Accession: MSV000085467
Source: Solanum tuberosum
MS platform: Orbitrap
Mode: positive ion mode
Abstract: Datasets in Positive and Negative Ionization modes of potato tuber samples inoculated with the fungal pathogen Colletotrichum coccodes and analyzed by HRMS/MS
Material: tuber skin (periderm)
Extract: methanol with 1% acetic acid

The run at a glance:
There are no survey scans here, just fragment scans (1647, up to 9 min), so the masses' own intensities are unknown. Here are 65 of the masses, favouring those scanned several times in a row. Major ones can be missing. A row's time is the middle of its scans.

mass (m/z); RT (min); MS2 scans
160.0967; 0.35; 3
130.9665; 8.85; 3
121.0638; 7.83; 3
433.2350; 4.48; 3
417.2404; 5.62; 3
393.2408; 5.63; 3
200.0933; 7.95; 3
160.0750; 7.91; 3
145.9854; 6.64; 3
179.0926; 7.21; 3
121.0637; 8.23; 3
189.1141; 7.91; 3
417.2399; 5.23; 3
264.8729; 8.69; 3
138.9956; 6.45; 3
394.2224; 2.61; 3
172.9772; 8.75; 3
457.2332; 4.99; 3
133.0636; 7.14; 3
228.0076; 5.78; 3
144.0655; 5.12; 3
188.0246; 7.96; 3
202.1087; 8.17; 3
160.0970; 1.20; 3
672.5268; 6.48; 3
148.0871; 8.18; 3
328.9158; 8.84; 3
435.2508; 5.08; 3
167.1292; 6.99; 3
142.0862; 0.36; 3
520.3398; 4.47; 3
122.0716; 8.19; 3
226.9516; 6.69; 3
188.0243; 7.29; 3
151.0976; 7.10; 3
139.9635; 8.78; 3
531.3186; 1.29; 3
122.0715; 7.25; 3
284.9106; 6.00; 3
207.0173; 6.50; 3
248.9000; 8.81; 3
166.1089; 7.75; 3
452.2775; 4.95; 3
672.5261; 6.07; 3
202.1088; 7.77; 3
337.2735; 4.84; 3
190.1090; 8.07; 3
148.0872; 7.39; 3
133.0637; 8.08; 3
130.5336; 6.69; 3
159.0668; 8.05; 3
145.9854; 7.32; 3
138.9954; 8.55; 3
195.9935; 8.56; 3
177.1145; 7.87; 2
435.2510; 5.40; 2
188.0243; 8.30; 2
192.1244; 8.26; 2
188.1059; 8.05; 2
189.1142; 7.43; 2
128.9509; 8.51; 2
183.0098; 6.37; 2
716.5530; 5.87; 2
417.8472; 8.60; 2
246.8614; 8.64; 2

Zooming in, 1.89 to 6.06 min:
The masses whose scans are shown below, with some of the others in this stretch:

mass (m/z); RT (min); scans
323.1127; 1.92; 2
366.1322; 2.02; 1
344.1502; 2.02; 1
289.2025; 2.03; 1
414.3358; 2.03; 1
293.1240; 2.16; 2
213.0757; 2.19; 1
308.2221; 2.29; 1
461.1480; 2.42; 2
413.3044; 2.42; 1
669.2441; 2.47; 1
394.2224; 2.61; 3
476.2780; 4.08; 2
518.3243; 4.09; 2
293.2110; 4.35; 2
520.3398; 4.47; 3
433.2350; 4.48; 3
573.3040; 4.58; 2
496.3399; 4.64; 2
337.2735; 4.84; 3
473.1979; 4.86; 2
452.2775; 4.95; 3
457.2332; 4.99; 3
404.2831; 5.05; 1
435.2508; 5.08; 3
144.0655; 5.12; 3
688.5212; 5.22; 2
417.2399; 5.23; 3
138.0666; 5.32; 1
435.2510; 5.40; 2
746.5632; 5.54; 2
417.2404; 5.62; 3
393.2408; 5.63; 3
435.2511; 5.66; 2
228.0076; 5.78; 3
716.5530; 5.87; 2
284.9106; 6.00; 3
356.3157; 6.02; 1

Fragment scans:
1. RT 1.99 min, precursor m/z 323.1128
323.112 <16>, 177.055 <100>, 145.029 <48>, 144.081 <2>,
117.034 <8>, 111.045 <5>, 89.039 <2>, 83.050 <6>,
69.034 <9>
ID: Composition C16H19O7+; not identified further. Estimated probability 1.00.
Peak assignments:
69.034: C4H5O+
83.050: C5H7O+
111.045: C6H7O2+
117.034: C8H5O+
145.029: C9H5O2+ loss of C7H14O5
177.055: C10H9O3+ loss of C6H10O4
323.112: C16H19O7+ (precursor)

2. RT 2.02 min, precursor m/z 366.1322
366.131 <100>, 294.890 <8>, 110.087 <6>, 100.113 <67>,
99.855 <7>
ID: C19H21NNaO5+; most likely C19H21NO5 as [M+Na]+. No structure assigned. Another ion of the same compound would help confirm this. Estimated probability 0.92.
Peak assignments:
100.113: C6H14N+
366.131: C19H21NNaO5+ (precursor)

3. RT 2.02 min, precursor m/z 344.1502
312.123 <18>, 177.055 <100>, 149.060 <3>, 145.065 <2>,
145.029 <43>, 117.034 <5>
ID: Elutes with scan 2, and the two masses fit one molecule, C19H21NO5, as [M+Na]+ there and [M+H]+ here. The ion is then C19H22NO5+.
Possible structures for C19H21NO5 [M+H]+ (probability):
COc1cc(C=CC(=O)NCC(OC)c2ccc(O)cc2)ccc1O 46%
other 54%
Peak assignments:
117.034: C8H5O+
145.029: C9H5O2+ loss of C10H17NO3
177.055: C10H9O3+ loss of C9H13NO2
312.123: C18H18NO4+ loss of CH4O

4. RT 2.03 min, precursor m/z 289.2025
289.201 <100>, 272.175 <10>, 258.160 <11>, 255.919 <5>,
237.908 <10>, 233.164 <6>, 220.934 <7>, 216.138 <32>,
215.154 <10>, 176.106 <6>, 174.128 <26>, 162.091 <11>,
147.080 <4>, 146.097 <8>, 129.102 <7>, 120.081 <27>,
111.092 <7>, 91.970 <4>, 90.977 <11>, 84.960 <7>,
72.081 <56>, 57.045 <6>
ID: Level 4: C16H24N4O | [M+H]+.
Peak assignments:
57.045: C2H5N2+
72.081: C4H10N+
111.092: C6H11N2+ loss of C10H14N2O
120.081: C8H10N+ loss of C8H15N3O
129.102: C6H13N2O+ loss of C10H12N2
146.097: C10H12N+ loss of C6H13N3O
162.091: C10H12NO+ loss of C6H13N3
174.128: C12H16N+ loss of C4H9N3O
176.106: C9H12N4+•
215.154: C14H19N2+ loss of C2H6N2O
258.160: C15H20N3O+ loss of CH5N
289.201: C16H25N4O+ (precursor)

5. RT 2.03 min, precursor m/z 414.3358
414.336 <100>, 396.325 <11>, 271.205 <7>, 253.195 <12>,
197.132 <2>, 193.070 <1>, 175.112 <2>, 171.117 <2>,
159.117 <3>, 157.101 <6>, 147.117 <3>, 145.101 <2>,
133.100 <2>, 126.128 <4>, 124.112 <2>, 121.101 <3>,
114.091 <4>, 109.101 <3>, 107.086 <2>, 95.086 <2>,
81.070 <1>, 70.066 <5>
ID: Putatively Solasodine (C27H43NO2, [M+H]+): CC1CCC2(NC1)OC1CC3C4CC=C5CC(O)CCC5(C)C4CCC3(C)C1C2C No standard was run, so an isomer is possible.
Peak assignments:
70.066: C4H8N+
81.070: C6H9+
95.086: C7H11+
107.086: C8H11+
109.101: C8H13+
114.091: C6H12NO+
121.101: C9H13+
124.112: C8H14N+
126.128: C8H16N+
145.101: C11H13+
147.117: C11H15+
157.101: C12H13+
159.117: C12H15+
171.117: C13H15+
175.112: C12H15O+
197.132: C15H17+
253.195: C19H25+ loss of C8H19NO2
414.336: C27H44NO2+ (precursor)

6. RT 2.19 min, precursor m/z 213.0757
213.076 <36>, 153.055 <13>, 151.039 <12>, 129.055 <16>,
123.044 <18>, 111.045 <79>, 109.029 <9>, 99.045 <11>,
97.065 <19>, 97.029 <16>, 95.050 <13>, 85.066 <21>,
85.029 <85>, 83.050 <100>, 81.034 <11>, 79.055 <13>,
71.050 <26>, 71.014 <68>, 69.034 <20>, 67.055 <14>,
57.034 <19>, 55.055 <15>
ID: Composition C10H13O5+; not identified further. Estimated probability 0.96.
Peak assignments:
55.055: C4H7+ loss of C6H6O5
57.034: C3H5O+ loss of C7H8O4
67.055: C5H7+ loss of C5H6O5
69.034: C4H5O+ loss of C6H8O4
71.014: C3H3O2+ loss of C7H10O3
71.050: C4H7O+ loss of C6H6O4
79.055: C6H7+ loss of C4H6O5
81.034: C5H5O+ loss of C5H8O4
83.050: C5H7O+ loss of C5H6O4
85.029: C4H5O2+ loss of C6H8O3
85.066: C5H9O+ loss of C5H4O4
95.050: C6H7O+ loss of C4H6O4
97.029: C5H5O2+ loss of C5H8O3
97.065: C6H9O+ loss of C4H4O4
99.045: C5H7O2+ loss of C5H6O3
109.029: C6H5O2+ loss of C4H8O3
111.045: C6H7O2+ loss of C4H6O3
123.044: C7H7O2+ loss of C3H6O3
129.055: C6H9O3+ loss of C4H4O2
151.039: C8H7O3+ loss of C2H6O2
153.055: C8H9O3+ loss of C2H4O2
213.076: C10H13O5+ (precursor)

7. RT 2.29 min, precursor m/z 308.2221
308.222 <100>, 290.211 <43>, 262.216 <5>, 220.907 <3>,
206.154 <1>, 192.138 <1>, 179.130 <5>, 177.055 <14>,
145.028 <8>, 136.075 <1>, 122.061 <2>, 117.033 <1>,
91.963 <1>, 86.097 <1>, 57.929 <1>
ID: C18H30NO3+; most likely C18H29NO3 as [M+H]+. No structure assigned. Estimated probability 0.92.
Peak assignments:
145.028: C9H5O2+
179.130: C11H17NO+•
262.216: C17H28NO+ loss of CH2O2
290.211: C18H28NO2+ loss of H2O
308.222: C18H30NO3+ (precursor)

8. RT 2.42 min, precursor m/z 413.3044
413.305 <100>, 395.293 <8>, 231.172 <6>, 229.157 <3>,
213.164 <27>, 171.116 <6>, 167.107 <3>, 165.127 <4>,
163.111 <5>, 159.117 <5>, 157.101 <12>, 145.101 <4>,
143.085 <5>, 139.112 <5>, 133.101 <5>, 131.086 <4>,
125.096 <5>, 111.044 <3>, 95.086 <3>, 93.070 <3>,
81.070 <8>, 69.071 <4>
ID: Composition C27H41O3+; not identified further. Estimated probability 1.00.
Peak assignments:
69.071: C5H9+
81.070: C6H9+
93.070: C7H9+
95.086: C7H11+
111.044: C6H7O2+
125.096: C8H13O+
131.086: C10H11+
133.101: C10H13+
139.112: C9H15O+
145.101: C11H13+
157.101: C12H13+
159.117: C12H15+
163.111: C11H15O+
165.127: C11H17O+
167.107: C10H15O2+
171.116: C13H15+
213.164: C16H21+
413.305: C27H41O3+ (precursor)

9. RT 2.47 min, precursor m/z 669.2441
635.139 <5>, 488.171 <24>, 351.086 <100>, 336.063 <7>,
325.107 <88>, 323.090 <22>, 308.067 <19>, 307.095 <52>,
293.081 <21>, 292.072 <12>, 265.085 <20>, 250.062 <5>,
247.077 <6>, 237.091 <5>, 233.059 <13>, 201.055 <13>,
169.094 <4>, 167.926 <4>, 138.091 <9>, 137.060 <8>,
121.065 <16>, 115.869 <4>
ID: C37H37N2O10+; most likely C37H36N2O10 as [M+H]+. No structure assigned. Estimated probability 0.98. Class: 2-arylbenzofuran flavonoids.
Possible structures for C37H36N2O10 [M+H]+ (probability):
COc1cc(C2Oc3c(OC)cc(C=CC(=O)NC(Cc4ccc(O)cc4)C(=O)O)cc3C2C(=O)NCCc2ccc(O)cc2)ccc1O (in silico) 14%
other 86%
Peak assignments:
121.065: C8H9O+
137.060: C8H9O2+
138.091: C8H12NO+
201.055: C12H9O3+
233.059: C16H9O2+
237.091: C16H13O2+
292.072: C18H12O4+•
293.081: C18H13O4+
308.067: C18H12O5+•
325.107: C19H17O5+
351.086: C20H15O6+
488.171: C28H26NO7+ loss of C9H11NO3

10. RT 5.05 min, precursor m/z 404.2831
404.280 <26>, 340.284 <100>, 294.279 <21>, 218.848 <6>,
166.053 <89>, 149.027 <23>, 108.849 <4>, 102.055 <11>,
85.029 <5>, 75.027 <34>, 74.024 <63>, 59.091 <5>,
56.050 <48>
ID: C21H42NO4S+; most likely C21H41NO4S as [M+H]+. No structure assigned. Estimated probability 1.00.
Possible structures for C21H41NO4S [M+H]+ (probability):
2-(hexadecanoylamino)-4-methylsulfinylbutanoic acid, CCCCCCCCCCCCCCCC(=O)NC(CCS(C)=O)C(=O)O (in silico) 16%
other 84%
Peak assignments:
56.050: C3H6N+
74.024: C2H4NO2+
75.027: C3H7S+
85.029: C4H5O2+
102.055: C4H8NO2+
149.027: C5H9O3S+
166.053: C5H12NO3S+
294.279: C19H36NO+ loss of C2H6O3S
340.284: C20H38NO3+ loss of CH4OS
404.280: C21H42NO4S+ (precursor)

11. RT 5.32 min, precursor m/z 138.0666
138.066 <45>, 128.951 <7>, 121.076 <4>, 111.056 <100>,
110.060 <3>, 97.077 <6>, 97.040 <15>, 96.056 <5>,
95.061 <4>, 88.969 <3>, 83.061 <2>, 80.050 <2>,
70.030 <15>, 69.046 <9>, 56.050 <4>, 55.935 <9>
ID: Composition C6H8N3O+; not identified further. Estimated probability 1.00.
Peak assignments:
56.050: C3H6N+ loss of C3H2N2O
69.046: C3H5N2+ loss of C3H3NO
70.030: C3H4NO+ loss of C3H4N2
95.061: C5H7N2+ loss of HNCO
96.056: C4H6N3+ loss of C2H2O
97.040: C4H5N2O+ loss of C2H3N
111.056: C5H7N2O+ loss of HCN
138.066: C6H8N3O+ (precursor)

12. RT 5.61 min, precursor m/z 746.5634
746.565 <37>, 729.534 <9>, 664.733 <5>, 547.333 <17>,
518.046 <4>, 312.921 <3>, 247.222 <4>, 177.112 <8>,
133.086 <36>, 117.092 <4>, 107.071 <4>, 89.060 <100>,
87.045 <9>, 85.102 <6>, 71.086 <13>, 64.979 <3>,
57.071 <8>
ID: C37H80NO13+; most likely C37H76O13 as [M+NH4]+. No structure assigned. Estimated probability 0.93.
Peak assignments:
57.071: C4H9+
71.086: C5H11+
85.102: C6H13+
87.045: C4H7O2+
89.060: C4H9O2+
133.086: C6H13O3+
177.112: C8H17O4+
547.333: C24H51O13+ loss of C13H29N
746.565: C37H80NO13+ (precursor)

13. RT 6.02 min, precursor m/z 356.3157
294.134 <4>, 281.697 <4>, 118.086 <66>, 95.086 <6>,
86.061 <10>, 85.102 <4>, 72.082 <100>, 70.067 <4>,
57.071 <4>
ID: C21H42NO3+; most likely C21H41NO3 as [M+H]+. No structure assigned. Estimated probability 0.98.
Peak assignments:
57.071: C4H9+
72.082: C4H10N+
86.061: C4H8NO+
95.086: C7H11+
118.086: C5H12NO2+

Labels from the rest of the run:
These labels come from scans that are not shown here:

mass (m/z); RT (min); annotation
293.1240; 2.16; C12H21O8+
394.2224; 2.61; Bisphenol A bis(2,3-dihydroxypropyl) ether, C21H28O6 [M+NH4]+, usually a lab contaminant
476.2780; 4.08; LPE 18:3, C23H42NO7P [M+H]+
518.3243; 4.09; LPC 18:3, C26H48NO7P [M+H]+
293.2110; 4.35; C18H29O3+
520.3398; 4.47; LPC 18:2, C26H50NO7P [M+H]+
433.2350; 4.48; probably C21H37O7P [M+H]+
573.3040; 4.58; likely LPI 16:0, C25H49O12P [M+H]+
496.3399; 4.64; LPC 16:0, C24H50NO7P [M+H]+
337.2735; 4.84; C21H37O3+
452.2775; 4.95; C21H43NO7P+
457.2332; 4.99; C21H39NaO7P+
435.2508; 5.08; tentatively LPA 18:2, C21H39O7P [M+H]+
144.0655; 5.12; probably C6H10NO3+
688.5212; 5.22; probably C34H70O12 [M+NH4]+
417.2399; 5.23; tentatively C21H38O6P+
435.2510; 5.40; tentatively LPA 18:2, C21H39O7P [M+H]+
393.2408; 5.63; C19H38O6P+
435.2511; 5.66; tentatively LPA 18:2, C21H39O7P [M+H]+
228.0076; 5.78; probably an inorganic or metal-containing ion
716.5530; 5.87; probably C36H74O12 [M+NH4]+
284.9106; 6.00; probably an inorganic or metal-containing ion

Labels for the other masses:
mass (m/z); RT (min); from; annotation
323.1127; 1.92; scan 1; C16H19O7+
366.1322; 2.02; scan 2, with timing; probably [M+Na]+ of the molecule that gives 344.1502 (C19H21NO5)
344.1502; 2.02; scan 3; probably C19H21NO5 [M+H]+
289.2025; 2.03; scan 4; probably C16H24N4O [M+H]+
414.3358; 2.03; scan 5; putatively Solasodine, C27H43NO2 [M+H]+
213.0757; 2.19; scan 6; C10H13O5+
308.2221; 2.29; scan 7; probably C18H29NO3 [M+H]+
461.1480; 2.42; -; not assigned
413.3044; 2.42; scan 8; C27H41O3+
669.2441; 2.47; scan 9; probably C37H36N2O10 [M+H]+
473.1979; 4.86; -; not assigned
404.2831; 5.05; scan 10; probably C21H41NO4S [M+H]+
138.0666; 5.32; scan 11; C6H8N3O+
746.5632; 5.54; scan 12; probably C37H76O13 [M+NH4]+
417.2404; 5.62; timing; probably [M+H-H2O]+ of the molecule that gives 435.2511 (tentatively LPA 18:2)
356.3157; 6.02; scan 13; probably C21H41NO3 [M+H]+

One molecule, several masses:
- At 2.02 min, 2 masses probably come from one molecule, C19H21NO5: 344.1502 [M+H]+ and 366.1322 [M+Na]+.
- At 5.66 min, 2 masses probably come from one molecule, tentatively LPA 18:2 (C21H39O7P): 435.2511 [M+H]+ and 417.2404 [M+H-H2O]+.